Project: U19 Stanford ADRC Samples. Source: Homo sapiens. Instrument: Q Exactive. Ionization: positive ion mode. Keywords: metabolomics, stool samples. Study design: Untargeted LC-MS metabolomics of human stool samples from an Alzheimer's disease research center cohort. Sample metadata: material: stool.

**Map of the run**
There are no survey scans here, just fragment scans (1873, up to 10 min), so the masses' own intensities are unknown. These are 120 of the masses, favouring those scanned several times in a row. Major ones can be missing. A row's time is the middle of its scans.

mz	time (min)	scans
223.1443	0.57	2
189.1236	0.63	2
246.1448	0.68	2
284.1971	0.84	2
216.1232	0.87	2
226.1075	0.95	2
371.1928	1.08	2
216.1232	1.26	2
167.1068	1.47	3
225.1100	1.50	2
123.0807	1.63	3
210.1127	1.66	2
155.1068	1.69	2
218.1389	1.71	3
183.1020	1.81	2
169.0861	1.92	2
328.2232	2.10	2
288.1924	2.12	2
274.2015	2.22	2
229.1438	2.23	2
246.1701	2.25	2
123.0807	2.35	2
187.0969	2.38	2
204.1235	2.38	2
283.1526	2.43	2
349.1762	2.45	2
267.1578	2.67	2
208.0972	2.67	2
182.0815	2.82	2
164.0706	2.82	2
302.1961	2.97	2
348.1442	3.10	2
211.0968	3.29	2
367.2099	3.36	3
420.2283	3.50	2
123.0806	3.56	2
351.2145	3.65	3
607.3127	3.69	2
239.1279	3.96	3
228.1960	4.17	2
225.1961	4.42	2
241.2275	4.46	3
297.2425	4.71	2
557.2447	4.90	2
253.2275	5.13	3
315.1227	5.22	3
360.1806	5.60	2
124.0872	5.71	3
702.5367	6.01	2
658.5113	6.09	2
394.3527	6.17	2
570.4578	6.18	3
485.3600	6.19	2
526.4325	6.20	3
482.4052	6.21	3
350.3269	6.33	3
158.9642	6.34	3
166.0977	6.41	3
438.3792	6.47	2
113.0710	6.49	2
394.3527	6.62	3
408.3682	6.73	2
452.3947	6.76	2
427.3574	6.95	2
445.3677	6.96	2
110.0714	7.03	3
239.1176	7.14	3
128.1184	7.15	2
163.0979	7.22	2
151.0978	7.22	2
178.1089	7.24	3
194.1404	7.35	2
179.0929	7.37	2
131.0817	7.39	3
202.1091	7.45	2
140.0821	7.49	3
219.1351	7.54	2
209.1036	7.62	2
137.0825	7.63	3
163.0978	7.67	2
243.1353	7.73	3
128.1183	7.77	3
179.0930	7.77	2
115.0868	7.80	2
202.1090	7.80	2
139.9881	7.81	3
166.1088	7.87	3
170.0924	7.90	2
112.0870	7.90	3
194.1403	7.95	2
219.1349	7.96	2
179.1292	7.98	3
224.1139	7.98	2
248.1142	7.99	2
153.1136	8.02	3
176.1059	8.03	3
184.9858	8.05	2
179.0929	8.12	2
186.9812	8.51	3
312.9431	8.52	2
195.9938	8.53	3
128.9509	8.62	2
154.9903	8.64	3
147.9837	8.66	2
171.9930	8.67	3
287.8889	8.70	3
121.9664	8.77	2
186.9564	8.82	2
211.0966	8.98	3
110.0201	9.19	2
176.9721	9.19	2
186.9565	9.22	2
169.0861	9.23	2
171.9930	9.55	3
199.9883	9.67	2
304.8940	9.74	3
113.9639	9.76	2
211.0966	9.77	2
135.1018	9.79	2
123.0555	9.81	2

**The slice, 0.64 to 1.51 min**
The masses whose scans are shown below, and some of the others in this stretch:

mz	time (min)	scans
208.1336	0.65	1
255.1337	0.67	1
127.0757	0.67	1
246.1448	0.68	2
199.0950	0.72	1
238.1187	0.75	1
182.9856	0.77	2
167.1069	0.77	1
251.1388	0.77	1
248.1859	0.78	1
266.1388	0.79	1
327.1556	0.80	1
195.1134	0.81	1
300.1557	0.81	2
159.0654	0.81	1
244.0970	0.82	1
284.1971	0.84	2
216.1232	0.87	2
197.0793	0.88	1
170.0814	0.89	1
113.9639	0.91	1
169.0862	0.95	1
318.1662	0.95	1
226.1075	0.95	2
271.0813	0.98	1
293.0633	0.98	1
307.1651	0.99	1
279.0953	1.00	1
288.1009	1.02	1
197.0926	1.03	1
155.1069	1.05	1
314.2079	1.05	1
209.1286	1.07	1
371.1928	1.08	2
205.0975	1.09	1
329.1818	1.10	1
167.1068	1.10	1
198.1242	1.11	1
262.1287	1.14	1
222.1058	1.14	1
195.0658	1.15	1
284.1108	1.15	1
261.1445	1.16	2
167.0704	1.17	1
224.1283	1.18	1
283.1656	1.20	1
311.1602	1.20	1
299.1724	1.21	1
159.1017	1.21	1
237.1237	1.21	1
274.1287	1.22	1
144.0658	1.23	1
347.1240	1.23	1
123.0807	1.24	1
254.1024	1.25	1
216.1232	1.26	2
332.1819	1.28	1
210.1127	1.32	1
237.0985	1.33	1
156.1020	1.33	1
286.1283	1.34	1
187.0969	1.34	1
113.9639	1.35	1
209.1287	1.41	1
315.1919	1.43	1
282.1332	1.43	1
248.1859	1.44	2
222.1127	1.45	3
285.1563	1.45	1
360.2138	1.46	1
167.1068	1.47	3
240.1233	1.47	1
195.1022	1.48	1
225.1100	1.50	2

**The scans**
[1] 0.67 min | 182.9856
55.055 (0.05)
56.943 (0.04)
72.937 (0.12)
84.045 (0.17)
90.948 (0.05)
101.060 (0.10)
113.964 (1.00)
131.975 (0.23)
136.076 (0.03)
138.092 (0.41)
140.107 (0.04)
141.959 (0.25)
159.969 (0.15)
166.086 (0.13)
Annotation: Likely inorganic or metal-containing ion.

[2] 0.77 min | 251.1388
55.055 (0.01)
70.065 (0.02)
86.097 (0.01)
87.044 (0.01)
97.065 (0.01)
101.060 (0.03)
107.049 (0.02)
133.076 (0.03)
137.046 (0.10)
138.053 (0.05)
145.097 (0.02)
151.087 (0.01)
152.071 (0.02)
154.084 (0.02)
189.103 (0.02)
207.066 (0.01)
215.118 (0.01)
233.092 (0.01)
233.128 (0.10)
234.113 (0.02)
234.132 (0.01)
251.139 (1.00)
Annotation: Tentative composition C13H19N2O3+. A better scan would help confirm this.
Ranked candidates for C13H19N2O3 [M]+: O=C(O)CNC(=O)CCCCC[n+]1ccccc1 (in silico), p=13%; not listed, p=87%
Fragment ions: 251.139: precursor; 234.113: C13H16NO3+ (loss of NH3); 233.128: C13H17N2O2+ (loss of H2O); 215.118: C13H15N2O+ (loss of 2 H2O); 189.103: C11H13N2O+ (loss of C2H6O2); 152.071: C8H10NO2+ (loss of C5H9NO); 151.087: C8H11N2O+ (loss of C5H8O2); 145.097: C6H13N2O2+ (loss of C7H6O); 133.076: C8H9N2+ (loss of C5H10O3); 107.049: C7H7O+ (loss of C6H12N2O2); 101.060: C5H9O2+ (loss of C8H10N2O); 97.065: C6H9O+ (loss of C7H10N2O2); 87.044: C4H7O2+ (loss of C9H12N2O); 86.097: C5H12N+ (loss of C8H7NO3); 70.065: C4H8N+ (loss of C9H11NO3); 55.055: C4H7+ (loss of C9H12N2O3)

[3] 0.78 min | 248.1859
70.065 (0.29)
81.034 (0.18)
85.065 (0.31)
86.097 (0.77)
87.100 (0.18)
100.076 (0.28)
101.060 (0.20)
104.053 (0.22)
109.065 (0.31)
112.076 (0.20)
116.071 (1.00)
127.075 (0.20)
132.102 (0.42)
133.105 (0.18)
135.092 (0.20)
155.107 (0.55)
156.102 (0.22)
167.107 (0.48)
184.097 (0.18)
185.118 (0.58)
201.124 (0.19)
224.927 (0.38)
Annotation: Tentative composition C12H26NO4+.
Fragment ions: 185.118: C10H17O3+; 167.107: C10H15O2+; 155.107: C9H15O2+; 127.075: C7H11O2+; 109.065: C7H9O+; 101.060: C5H9O2+ (loss of C7H17NO2); 85.065: C5H9O+ (loss of C7H17NO3); 81.034: C5H5O+

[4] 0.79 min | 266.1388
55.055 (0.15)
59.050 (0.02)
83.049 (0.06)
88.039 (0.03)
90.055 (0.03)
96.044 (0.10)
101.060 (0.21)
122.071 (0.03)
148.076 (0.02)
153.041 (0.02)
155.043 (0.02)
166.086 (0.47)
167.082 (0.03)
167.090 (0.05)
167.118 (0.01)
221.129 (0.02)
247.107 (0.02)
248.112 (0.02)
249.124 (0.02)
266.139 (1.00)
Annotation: Tentative composition C14H20NO4+.
Fragment ions: 266.139: precursor; 166.086: C9H12NO2+ (loss of C5H8O2); 101.060: C5H9O2+ (loss of C9H11NO2); 96.044: C5H6NO+ (loss of C9H14O3); 90.055: C3H8NO2+ (loss of C11H12O2); 88.039: C3H6NO2+ (loss of C11H14O2); 83.049: C5H7O+ (loss of C9H13NO3); 55.055: C4H7+

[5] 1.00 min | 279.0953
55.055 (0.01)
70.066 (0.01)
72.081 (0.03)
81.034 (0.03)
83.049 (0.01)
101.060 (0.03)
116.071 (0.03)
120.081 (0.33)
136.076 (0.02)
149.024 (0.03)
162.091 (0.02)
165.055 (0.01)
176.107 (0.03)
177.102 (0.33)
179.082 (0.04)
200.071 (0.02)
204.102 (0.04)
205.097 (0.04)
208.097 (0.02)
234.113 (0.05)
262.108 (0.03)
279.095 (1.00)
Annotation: Low-mass fragments fit 136.076 C8H10NO+, 120.081 C8H10N+, 116.071 C5H10NO2+, 101.060 C5H9O2+, 81.034 C5H5O+, 72.081 C4H10N+. Often a marker: 120.081 (phenylalanine immonium); isomers are possible.

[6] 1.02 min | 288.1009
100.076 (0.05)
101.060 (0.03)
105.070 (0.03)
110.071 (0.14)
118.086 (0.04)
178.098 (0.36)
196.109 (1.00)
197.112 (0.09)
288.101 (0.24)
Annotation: Low-mass fragments fit 110.071 C5H8N3+. Candidate ion formulas, none certain: C11H18N3O4S+, score 0.14.

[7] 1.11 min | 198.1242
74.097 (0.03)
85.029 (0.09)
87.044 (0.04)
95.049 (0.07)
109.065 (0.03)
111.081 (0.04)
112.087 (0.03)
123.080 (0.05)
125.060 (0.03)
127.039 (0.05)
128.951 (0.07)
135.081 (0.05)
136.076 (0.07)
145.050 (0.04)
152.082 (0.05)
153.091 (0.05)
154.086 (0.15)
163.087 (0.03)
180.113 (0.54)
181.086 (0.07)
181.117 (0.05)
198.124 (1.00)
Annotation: Tentative composition C9H16N3O2+. This spectrum alone may not be enough to confirm it.
Fragment ions: 198.124: precursor; 180.113: C9H14N3O+ (loss of H2O); 163.087: C9H11N2O+ (loss of H2O + NH3); 154.086: C8H12NO2+ (loss of CH4N2); 152.082: C7H10N3O+ (loss of C2H6O); 136.076: C8H10NO+ (loss of CH6N2O); 125.060: C7H9O2+ (loss of C2H7N3); 123.080: C8H11O+ (loss of CH5N3O); 112.087: C5H10N3+ (loss of C4H6O2); 111.081: C7H11O+ (loss of C2H5N3O); 109.065: C7H9O+ (loss of C2H7N3O); 95.049: C6H7O+ (loss of C3H9N3O); 87.044: C4H7O2+ (loss of C5H9N3); 85.029: C4H5O2+ (loss of C5H11N3); 74.097: C4H12N+ (loss of C5H4N2O2)

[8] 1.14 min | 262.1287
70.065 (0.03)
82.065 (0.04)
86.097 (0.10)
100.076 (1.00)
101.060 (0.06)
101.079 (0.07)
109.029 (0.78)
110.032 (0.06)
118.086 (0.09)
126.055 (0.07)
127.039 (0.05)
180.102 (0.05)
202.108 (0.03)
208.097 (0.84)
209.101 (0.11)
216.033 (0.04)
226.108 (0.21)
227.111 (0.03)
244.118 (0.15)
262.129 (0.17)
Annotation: C11H20NO6+; most likely C11H19NO6 as [M+H]+. No structure assigned.
Ranked candidates for C11H19NO6 [M+H]+: CC(O)(CC(=O)O)CC(=O)NCCCCC(=O)O (in silico), p=14%; not listed, p=86%
Fragment ions: 262.129: precursor; 244.118: C11H18NO5+ (loss of H2O); 226.108: C11H16NO4+ (loss of 2 H2O); 208.097: C11H14NO3+ (loss of 3 H2O); 180.102: C10H14NO2+; 127.039: C6H7O3+ (loss of C5H13NO3); 126.055: C6H8NO2+ (loss of C5H12O4); 118.086: C5H12NO2+ (loss of C6H8O4); 109.029: C6H5O2+; 101.060: C5H9O2+ (loss of C6H11NO4); 100.076: C5H10NO+ (loss of C6H10O5); 86.097: C5H12N+ (loss of C6H8O6); 82.065: C5H8N+ (loss of C6H12O6)

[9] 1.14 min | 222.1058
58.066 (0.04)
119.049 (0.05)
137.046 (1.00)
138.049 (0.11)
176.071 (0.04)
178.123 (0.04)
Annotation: C10H13N4O2+; most likely C10H12N4O2 as [M+H]+. No structure assigned. Class: Imidazopyrimidines. What was isolated is the M+1 isotope of that ion.

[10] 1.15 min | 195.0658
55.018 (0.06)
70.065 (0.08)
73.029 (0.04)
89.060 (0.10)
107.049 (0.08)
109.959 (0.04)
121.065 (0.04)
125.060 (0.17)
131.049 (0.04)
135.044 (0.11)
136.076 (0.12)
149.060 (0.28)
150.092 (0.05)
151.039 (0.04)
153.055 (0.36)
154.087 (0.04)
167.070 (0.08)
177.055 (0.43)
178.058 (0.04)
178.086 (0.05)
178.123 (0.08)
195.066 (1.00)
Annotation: Formula only (level 4): C10H10O4, [M+H]+.
Fragment ions: 195.066: precursor; 177.055: C10H9O3+ (loss of H2O); 167.070: C9H11O3+ (loss of CO); 153.055: C8H9O3+ (loss of C2H2O); 151.039: C8H7O3+ (loss of C2H4O); 149.060: C9H9O2+ (loss of CH2O2); 135.044: C8H7O2+ (loss of C2H4O2); 131.049: C9H7O+ (loss of CH2O2 + H2O); 125.060: C7H9O2+ (loss of C3H2O2); 121.065: C8H9O+ (loss of C2H2O3); 107.049: C7H7O+ (loss of C3H4O3); 73.029: C3H5O2+ (loss of C7H6O2); 55.018: C3H3O+ (loss of C7H8O3)

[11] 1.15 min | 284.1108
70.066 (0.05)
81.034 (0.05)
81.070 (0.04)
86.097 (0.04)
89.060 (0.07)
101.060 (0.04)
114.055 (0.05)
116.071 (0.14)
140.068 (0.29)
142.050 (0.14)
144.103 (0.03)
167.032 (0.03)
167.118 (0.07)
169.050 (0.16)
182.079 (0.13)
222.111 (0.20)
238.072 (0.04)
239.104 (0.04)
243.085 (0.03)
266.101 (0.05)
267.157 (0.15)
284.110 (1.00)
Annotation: Comes out with scan 8, and the two masses fit one molecule, C11H19NO6, as [M+H]+ there and [M+Na]+ here. So this ion is probably C11H19NNaO6+.
Fragment ions: 284.110: precursor; 266.101: C11H17NNaO5+ (loss of H2O); 222.111: C10H17NNaO3+ (loss of CH2O3); 182.079: C7H13NNaO3+ (loss of C4H6O3); 169.050: C8H9O4+; 167.032: C6H8NaO4+ (loss of C5H11NO2); 144.103: C7H14NO2+ (loss of C4H5NaO4); 142.050: C6H8NO3+ (loss of C5H11NaO3); 140.068: C5H11NNaO2+ (loss of C6H8O4); 116.071: C5H10NO2+ (loss of C6H9NaO4); 114.055: C5H8NO2+ (loss of C6H11NaO4); 101.060: C5H9O2+ (loss of C6H10NNaO4); 89.060: C4H9O2+ (loss of C7H10NNaO4); 86.097: C5H12N+ (loss of C6H7NaO6); 81.070: C6H9+; 81.034: C5H5O+; 70.066: C4H8N+

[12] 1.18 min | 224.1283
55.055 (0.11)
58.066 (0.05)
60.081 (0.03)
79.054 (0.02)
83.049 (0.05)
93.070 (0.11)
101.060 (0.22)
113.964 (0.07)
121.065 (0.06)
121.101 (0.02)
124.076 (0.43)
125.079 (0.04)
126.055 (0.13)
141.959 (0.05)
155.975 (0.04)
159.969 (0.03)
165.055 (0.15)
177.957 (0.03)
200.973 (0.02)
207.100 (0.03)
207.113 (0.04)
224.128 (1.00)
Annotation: Composition C12H18NO3+; not identified further. Class: Pyridines and derivatives.
Fragment ions: 224.128: precursor; 165.055: C9H9O3+ (loss of C3H9N); 126.055: C6H8NO2+ (loss of C6H10O); 124.076: C7H10NO+ (loss of C5H8O2); 121.101: C9H13+ (loss of C3H5NO3); 121.065: C8H9O+ (loss of C4H9NO2); 101.060: C5H9O2+ (loss of C7H9NO); 93.070: C7H9+ (loss of C5H9NO3); 83.049: C5H7O+ (loss of C7H11NO2); 79.054: C6H7+ (loss of C6H11NO3); 60.081: C3H10N+ (loss of C9H8O3); 58.066: C3H8N+ (loss of C9H10O3); 55.055: C4H7+ (loss of C8H11NO3)

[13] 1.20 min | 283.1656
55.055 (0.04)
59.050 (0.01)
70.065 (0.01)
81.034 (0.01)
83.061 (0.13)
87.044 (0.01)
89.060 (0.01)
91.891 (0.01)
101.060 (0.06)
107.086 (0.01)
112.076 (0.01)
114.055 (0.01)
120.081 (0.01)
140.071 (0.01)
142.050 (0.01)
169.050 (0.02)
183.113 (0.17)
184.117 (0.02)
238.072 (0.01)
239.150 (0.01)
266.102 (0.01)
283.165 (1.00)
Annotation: Composition C14H23N2O4+; not identified further. Another ion of the same compound would help confirm this.
Fragment ions: 283.165: precursor; 183.113: C9H15N2O2+ (loss of C5H8O2); 169.050: C8H9O4+ (loss of C6H14N2); 142.050: C6H8NO3+ (loss of C8H15NO); 140.071: C7H10NO2+ (loss of C7H13NO2); 114.055: C5H8NO2+ (loss of C9H15NO2); 107.086: C8H11+ (loss of C6H12N2O4); 101.060: C5H9O2+ (loss of C9H14N2O2); 87.044: C4H7O2+ (loss of C10H16N2O2); 83.061: C4H7N2+; 81.034: C5H5O+; 70.065: C4H8N+; 59.050: C3H7O+; 55.055: C4H7+

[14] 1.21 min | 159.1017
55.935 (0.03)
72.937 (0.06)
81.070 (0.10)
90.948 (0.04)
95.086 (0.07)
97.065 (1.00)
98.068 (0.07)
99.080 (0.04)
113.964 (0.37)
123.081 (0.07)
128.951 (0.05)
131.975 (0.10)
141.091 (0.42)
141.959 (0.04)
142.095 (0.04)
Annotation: C8H15O3+; most likely C8H14O3 as [M+H]+. No structure assigned.
Fragment ions: 141.091: C8H13O2+ (loss of H2O); 123.081: C8H11O+ (loss of 2 H2O); 97.065: C6H9O+ (loss of C2H6O2); 95.086: C7H11+ (loss of CH2O2 + H2O); 81.070: C6H9+ (loss of C2H6O3)

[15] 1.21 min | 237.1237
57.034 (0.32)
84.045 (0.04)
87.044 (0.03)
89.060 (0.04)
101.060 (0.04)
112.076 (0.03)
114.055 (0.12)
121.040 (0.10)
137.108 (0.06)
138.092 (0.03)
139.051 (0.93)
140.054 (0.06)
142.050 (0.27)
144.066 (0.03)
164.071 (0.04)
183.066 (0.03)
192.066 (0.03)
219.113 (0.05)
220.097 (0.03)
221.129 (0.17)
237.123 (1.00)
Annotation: C12H17N2O3+; most likely C12H16N2O3 as [M+H]+. No structure assigned.
Ranked candidates for C12H16N2O3 [M+H]+: 2-(hexanoylamino)pyridine-3-carboxylic acid, CCCCCC(=O)Nc1ncccc1C(=O)O, p=31%; 2-(3-methylpentanoylamino)pyridine-3-carboxylic acid, CCC(C)CC(=O)Nc1ncccc1C(=O)O, p=15%; 2-(2,3-dimethylbutanoylamino)pyridine-3-carboxylic acid, CC(C)C(C)C(=O)Nc1ncccc1C(=O)O, p=11%; not listed, p=43%
Fragment ions: 237.123: precursor; 219.113: C12H15N2O2+ (loss of H2O); 164.071: C9H10NO2+ (loss of C3H7NO); 142.050: C6H8NO3+ (loss of C6H9N); 139.051: C6H7N2O2+ (loss of C6H10O); 137.108: C8H13N2+ (loss of C4H4O3); 121.040: C6H5N2O+ (loss of C6H12O2); 114.055: C5H8NO2+ (loss of C7H9NO); 101.060: C5H9O2+ (loss of C7H8N2O); 84.045: C4H6NO+ (loss of C8H11NO2); 57.034: C3H5O+ (loss of C9H12N2O2)

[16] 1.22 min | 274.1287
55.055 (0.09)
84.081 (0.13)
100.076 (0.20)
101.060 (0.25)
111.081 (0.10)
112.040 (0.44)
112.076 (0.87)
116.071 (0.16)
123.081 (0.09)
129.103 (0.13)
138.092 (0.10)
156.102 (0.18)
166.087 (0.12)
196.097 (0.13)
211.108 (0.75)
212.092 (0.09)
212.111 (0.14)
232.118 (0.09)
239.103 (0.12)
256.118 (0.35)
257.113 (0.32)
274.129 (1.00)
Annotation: Tentative composition C12H20NO6+.
Fragment ions: 274.129: precursor; 256.118: C12H18NO5+ (loss of H2O); 232.118: C10H18NO5+ (loss of C2H2O); 212.092: C10H14NO4+ (loss of C2H6O2); 196.097: C10H14NO3+ (loss of C2H6O3); 166.087: C9H12NO2+ (loss of C3H8O4); 156.102: C8H14NO2+ (loss of C4H6O4); 138.092: C8H12NO+ (loss of C4H8O5); 123.081: C8H11O+ (loss of C4H9NO5); 116.071: C5H10NO2+ (loss of C7H10O4); 112.076: C6H10NO+ (loss of C6H10O5); 112.040: C5H6NO2+ (loss of C7H14O4); 111.081: C7H11O+ (loss of C5H9NO5); 101.060: C5H9O2+ (loss of C7H11NO4); 100.076: C5H10NO+ (loss of C7H10O5); 84.081: C5H10N+ (loss of C7H10O6); 55.055: C4H7+

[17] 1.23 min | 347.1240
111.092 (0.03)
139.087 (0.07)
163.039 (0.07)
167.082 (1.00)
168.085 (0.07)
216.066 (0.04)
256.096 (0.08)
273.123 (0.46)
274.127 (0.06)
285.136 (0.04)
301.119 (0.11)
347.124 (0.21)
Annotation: C17H19N2O6+; most likely C17H18N2O6 as [M+H]+. No structure assigned.
Fragment ions: 347.124: precursor; 301.119: C16H17N2O4+ (loss of CH2O2); 273.123: C15H17N2O3+ (loss of C2H2O3); 256.096: C15H14NO3+ (loss of C2H5NO3); 167.082: C8H11N2O2+ (loss of C9H8O4); 163.039: C9H7O3+ (loss of C8H12N2O3); 139.087: C7H11N2O+

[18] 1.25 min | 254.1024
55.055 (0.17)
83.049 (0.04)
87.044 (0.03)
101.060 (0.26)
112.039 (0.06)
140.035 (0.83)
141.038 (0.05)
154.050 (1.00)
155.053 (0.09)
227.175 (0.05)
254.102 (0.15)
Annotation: Composition C12H16NO5+; not identified further. Class: Pyridines and derivatives.
Fragment ions: 254.102: precursor; 154.050: C7H8NO3+ (loss of C5H8O2); 140.035: C6H6NO3+ (loss of C6H10O2); 112.039: C5H6NO2+ (loss of C7H10O3); 101.060: C5H9O2+ (loss of C7H7NO3); 83.049: C5H7O+ (loss of C7H9NO4); 55.055: C4H7+ (loss of C8H9NO5)

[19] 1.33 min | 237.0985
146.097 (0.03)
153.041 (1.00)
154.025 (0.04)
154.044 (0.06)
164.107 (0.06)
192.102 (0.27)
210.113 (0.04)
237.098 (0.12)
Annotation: Low-mass fragments fit 164.107 C10H14NO+. Candidate ion formulas, none certain: C10H13N4O3+, score 0.21.

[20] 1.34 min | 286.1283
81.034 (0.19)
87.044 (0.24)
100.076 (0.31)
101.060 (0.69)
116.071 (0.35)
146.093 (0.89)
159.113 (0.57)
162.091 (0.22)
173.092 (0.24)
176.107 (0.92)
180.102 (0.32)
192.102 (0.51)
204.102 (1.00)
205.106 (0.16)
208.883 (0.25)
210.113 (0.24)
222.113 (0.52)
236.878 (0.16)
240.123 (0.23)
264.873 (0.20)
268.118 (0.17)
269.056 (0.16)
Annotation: C13H20NO6+; most likely C13H19NO6 as [M+H]+. No structure assigned.
Fragment ions: 268.118: C13H18NO5+ (loss of H2O); 240.123: C12H18NO4+ (loss of CH2O2); 222.113: C12H16NO3+ (loss of CH2O2 + H2O); 210.113: C11H16NO3+ (loss of C2H4O3); 204.102: C12H14NO2+; 192.102: C11H14NO2+ (loss of C2H6O4); 180.102: C10H14NO2+ (loss of C3H6O4); 176.107: C11H14NO+ (loss of C2H6O5); 162.091: C10H12NO+ (loss of C3H8O5); 116.071: C5H10NO2+ (loss of C8H10O4); 101.060: C5H9O2+ (loss of C8H11NO4); 100.076: C5H10NO+ (loss of C8H10O5); 87.044: C4H7O2+ (loss of C9H13NO4); 81.034: C5H5O+

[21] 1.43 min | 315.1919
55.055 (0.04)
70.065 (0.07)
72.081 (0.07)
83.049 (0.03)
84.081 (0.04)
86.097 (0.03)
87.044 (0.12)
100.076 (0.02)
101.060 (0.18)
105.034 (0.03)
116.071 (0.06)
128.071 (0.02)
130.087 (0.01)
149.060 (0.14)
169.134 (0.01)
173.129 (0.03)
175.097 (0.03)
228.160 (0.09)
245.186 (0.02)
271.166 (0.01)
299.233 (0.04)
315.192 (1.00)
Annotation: Tentative composition C15H27N2O5+.
Fragment ions: 315.192: precursor; 271.166: C13H23N2O4+ (loss of C2H4O); 245.186: C12H25N2O3+ (loss of C3H2O2); 228.160: C12H22NO3+ (loss of C3H5NO2); 175.097: C8H15O4+ (loss of C7H12N2O); 173.129: C8H17N2O2+ (loss of C7H10O3); 169.134: C9H17N2O+ (loss of C6H10O4); 149.060: C9H9O2+; 130.087: C6H12NO2+ (loss of C9H15NO3); 128.071: C6H10NO2+ (loss of C9H17NO3); 116.071: C5H10NO2+ (loss of C10H17NO3); 105.034: C7H5O+; 101.060: C5H9O2+; 100.076: C5H10NO+; 87.044: C4H7O2+; 86.097: C5H12N+; 84.081: C5H10N+; 83.049: C5H7O+; 72.081: C4H10N+; 70.065: C4H8N+; 55.055: C4H7+

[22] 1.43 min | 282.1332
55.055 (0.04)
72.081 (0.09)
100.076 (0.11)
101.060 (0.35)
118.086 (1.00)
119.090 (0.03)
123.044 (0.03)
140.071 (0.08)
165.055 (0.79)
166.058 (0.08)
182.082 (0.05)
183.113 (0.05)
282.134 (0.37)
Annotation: Tentative composition C14H20NO5+.
Fragment ions: 282.134: precursor; 182.082: C9H12NO3+ (loss of C5H8O2); 165.055: C9H9O3+ (loss of C5H11NO2); 140.071: C7H10NO2+ (loss of C7H10O3); 118.086: C5H12NO2+ (loss of C9H8O3); 101.060: C5H9O2+ (loss of C9H11NO3); 100.076: C5H10NO+ (loss of C9H10O4); 72.081: C4H10N+; 55.055: C4H7+

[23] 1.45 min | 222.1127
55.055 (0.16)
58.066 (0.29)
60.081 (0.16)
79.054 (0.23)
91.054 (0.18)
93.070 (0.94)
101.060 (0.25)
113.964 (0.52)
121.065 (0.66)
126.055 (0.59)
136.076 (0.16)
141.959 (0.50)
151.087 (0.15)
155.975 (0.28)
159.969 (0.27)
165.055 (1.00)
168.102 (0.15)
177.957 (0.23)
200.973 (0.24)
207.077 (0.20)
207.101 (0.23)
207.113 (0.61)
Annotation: C12H16NO3+; most likely C12H15NO3 as [M+H]+. No structure assigned.
Fragment ions: 168.102: C9H14NO2+ (loss of C3H2O); 165.055: C9H9O3+ (loss of C3H7N); 136.076: C8H10NO+ (loss of C4H6O2); 126.055: C6H8NO2+ (loss of C6H8O); 121.065: C8H9O+ (loss of C4H7NO2); 101.060: C5H9O2+ (loss of C7H7NO); 93.070: C7H9+ (loss of C5H7NO3); 91.054: C7H7+ (loss of C5H9NO3); 79.054: C6H7+ (loss of C6H9NO3); 60.081: C3H10N+ (loss of C9H6O3); 58.066: C3H8N+ (loss of C9H8O3); 55.055: C4H7+ (loss of C8H9NO3)

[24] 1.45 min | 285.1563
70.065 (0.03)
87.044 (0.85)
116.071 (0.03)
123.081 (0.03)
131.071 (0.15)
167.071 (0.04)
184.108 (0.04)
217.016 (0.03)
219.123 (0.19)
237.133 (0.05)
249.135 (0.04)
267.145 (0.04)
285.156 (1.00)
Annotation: Tentative composition C12H21N4O4+.
Fragment ions: 285.156: precursor; 267.145: C12H19N4O3+ (loss of H2O); 249.135: C12H17N4O2+ (loss of 2 H2O); 184.108: C8H14N3O2+ (loss of C4H7NO2); 167.071: C9H11O3+ (loss of C3H10N4O); 131.071: C6H11O3+ (loss of C6H10N4O); 87.044: C4H7O2+ (loss of C8H14N4O2)

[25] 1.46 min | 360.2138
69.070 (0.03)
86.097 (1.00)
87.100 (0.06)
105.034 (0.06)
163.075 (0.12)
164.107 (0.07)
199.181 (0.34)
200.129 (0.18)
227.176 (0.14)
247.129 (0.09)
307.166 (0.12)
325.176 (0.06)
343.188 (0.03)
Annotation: C16H30N3O6+; most likely C16H29N3O6 as [M+H]+. No structure assigned.
Ranked candidates for C16H29N3O6 [M+H]+: Leu-Leu-Asp, CC(C)CC(N)C(=O)NC(CC(C)C)C(=O)NC(CC(=O)O)C(=O)O, p=16%; not listed, p=84%
Fragment ions: 325.176: C16H25N2O5+ (loss of H2O + NH3); 307.166: C16H23N2O4+ (loss of 2 H2O + NH3); 247.129: C10H19N2O5+ (loss of C6H11NO); 227.176: C12H23N2O2+ (loss of C4H7NO4); 200.129: C10H18NO3+ (loss of C6H12N2O3); 199.181: C11H23N2O+ (loss of C5H7NO5); 164.107: C10H14NO+ (loss of C6H16N2O5); 163.075: C10H11O2+; 105.034: C7H5O+; 86.097: C5H12N+

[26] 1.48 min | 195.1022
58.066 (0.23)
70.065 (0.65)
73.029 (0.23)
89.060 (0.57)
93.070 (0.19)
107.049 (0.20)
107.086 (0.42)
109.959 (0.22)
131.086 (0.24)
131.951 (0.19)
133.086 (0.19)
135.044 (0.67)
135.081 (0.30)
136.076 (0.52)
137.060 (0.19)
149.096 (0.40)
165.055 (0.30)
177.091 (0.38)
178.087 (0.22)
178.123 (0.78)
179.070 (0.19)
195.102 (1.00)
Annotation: Losses from the precursor: H2O to 177.091, CH2O2 to 149.096, C2H4O2 to 135.081, CH2O2 + H2O to 131.086. Low-mass fragments fit 149.096 C10H13O+, 136.076 C8H10NO+, 135.081 C9H11O+, 131.086 C10H11+, 107.086 C8H11+, 107.049 C7H7O+, 93.070 C7H9+, 89.060 C4H9O2+, 73.029 C3H5O2+, 70.065 C4H8N+, 58.066 C3H8N+. Often a marker: 136.076 (tyrosine immonium), 89.060 (polyethylene glycol unit), 70.065 (proline immonium); isomers are possible.

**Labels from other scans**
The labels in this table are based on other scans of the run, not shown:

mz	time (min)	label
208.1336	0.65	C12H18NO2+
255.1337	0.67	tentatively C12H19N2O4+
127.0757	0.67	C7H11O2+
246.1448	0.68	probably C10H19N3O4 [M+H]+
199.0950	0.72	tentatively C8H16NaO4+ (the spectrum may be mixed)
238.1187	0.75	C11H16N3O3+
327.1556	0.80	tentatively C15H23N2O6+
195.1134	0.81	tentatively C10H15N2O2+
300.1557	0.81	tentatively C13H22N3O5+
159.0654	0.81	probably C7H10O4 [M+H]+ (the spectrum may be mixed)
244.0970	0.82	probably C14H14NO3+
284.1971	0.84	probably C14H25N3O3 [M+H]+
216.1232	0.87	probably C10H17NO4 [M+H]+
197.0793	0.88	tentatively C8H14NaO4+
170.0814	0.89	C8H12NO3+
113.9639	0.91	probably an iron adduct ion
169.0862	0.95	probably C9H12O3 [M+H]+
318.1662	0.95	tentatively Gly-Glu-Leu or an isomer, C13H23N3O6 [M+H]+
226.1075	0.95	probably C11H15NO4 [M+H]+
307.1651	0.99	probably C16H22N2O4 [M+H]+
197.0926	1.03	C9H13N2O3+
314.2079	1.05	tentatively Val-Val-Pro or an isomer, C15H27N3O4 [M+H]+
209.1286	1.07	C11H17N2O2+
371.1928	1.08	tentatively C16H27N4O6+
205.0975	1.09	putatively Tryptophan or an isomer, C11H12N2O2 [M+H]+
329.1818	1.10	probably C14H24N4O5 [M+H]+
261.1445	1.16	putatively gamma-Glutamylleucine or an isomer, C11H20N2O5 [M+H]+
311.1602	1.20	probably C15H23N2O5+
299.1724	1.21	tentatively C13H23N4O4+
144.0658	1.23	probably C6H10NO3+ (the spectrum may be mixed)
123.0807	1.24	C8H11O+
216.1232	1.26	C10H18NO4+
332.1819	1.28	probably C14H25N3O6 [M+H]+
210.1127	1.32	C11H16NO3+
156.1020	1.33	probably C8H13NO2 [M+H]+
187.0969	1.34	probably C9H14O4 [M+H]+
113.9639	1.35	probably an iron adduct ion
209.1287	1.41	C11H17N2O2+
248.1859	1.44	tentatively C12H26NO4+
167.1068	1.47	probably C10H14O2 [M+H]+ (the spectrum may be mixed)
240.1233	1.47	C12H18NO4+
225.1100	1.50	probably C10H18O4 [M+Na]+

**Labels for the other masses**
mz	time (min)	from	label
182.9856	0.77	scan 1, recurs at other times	probably an inorganic or metal-containing ion (perhaps background, or a peak's tail)
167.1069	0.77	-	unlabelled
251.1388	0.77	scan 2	tentatively C13H19N2O3+
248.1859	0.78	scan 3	tentatively C12H26NO4+
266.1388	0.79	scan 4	tentatively C14H20NO4+
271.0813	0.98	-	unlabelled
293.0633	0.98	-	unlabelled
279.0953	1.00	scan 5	unlabelled
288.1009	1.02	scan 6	unlabelled
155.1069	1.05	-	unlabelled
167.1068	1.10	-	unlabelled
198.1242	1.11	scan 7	tentatively C9H16N3O2+
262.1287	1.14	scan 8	probably C11H19NO6 [M+H]+
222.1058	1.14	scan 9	perhaps an isotope peak of C10H13N4O2+
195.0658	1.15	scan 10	probably C10H10O4 [M+H]+
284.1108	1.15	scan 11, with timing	probably [M+Na]+ of the molecule that gives 262.1287 (C11H19NO6)
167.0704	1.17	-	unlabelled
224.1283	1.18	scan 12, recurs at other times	C12H18NO3+ (perhaps background, or a peak's tail)
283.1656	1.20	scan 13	probably C14H23N2O4+
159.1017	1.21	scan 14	probably C8H14O3 [M+H]+
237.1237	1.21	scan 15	probably C12H16N2O3 [M+H]+
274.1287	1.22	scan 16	tentatively C12H20NO6+
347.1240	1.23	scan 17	probably C17H18N2O6 [M+H]+
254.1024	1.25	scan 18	C12H16NO5+
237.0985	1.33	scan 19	unlabelled
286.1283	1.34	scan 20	probably C13H19NO6 [M+H]+
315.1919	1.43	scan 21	tentatively C15H27N2O5+
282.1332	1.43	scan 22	tentatively C14H20NO5+
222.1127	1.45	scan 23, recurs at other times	probably C12H15NO3 [M+H]+ (perhaps background, or a peak's tail)
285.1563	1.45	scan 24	tentatively C12H21N4O4+
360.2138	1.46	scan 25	probably C16H29N3O6 [M+H]+
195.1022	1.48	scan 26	unlabelled

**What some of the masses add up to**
- At 1.14 min, 2 masses probably come from one molecule, C11H19NO6: 262.1287 [M+H]+ and 284.1108 [M+Na]+.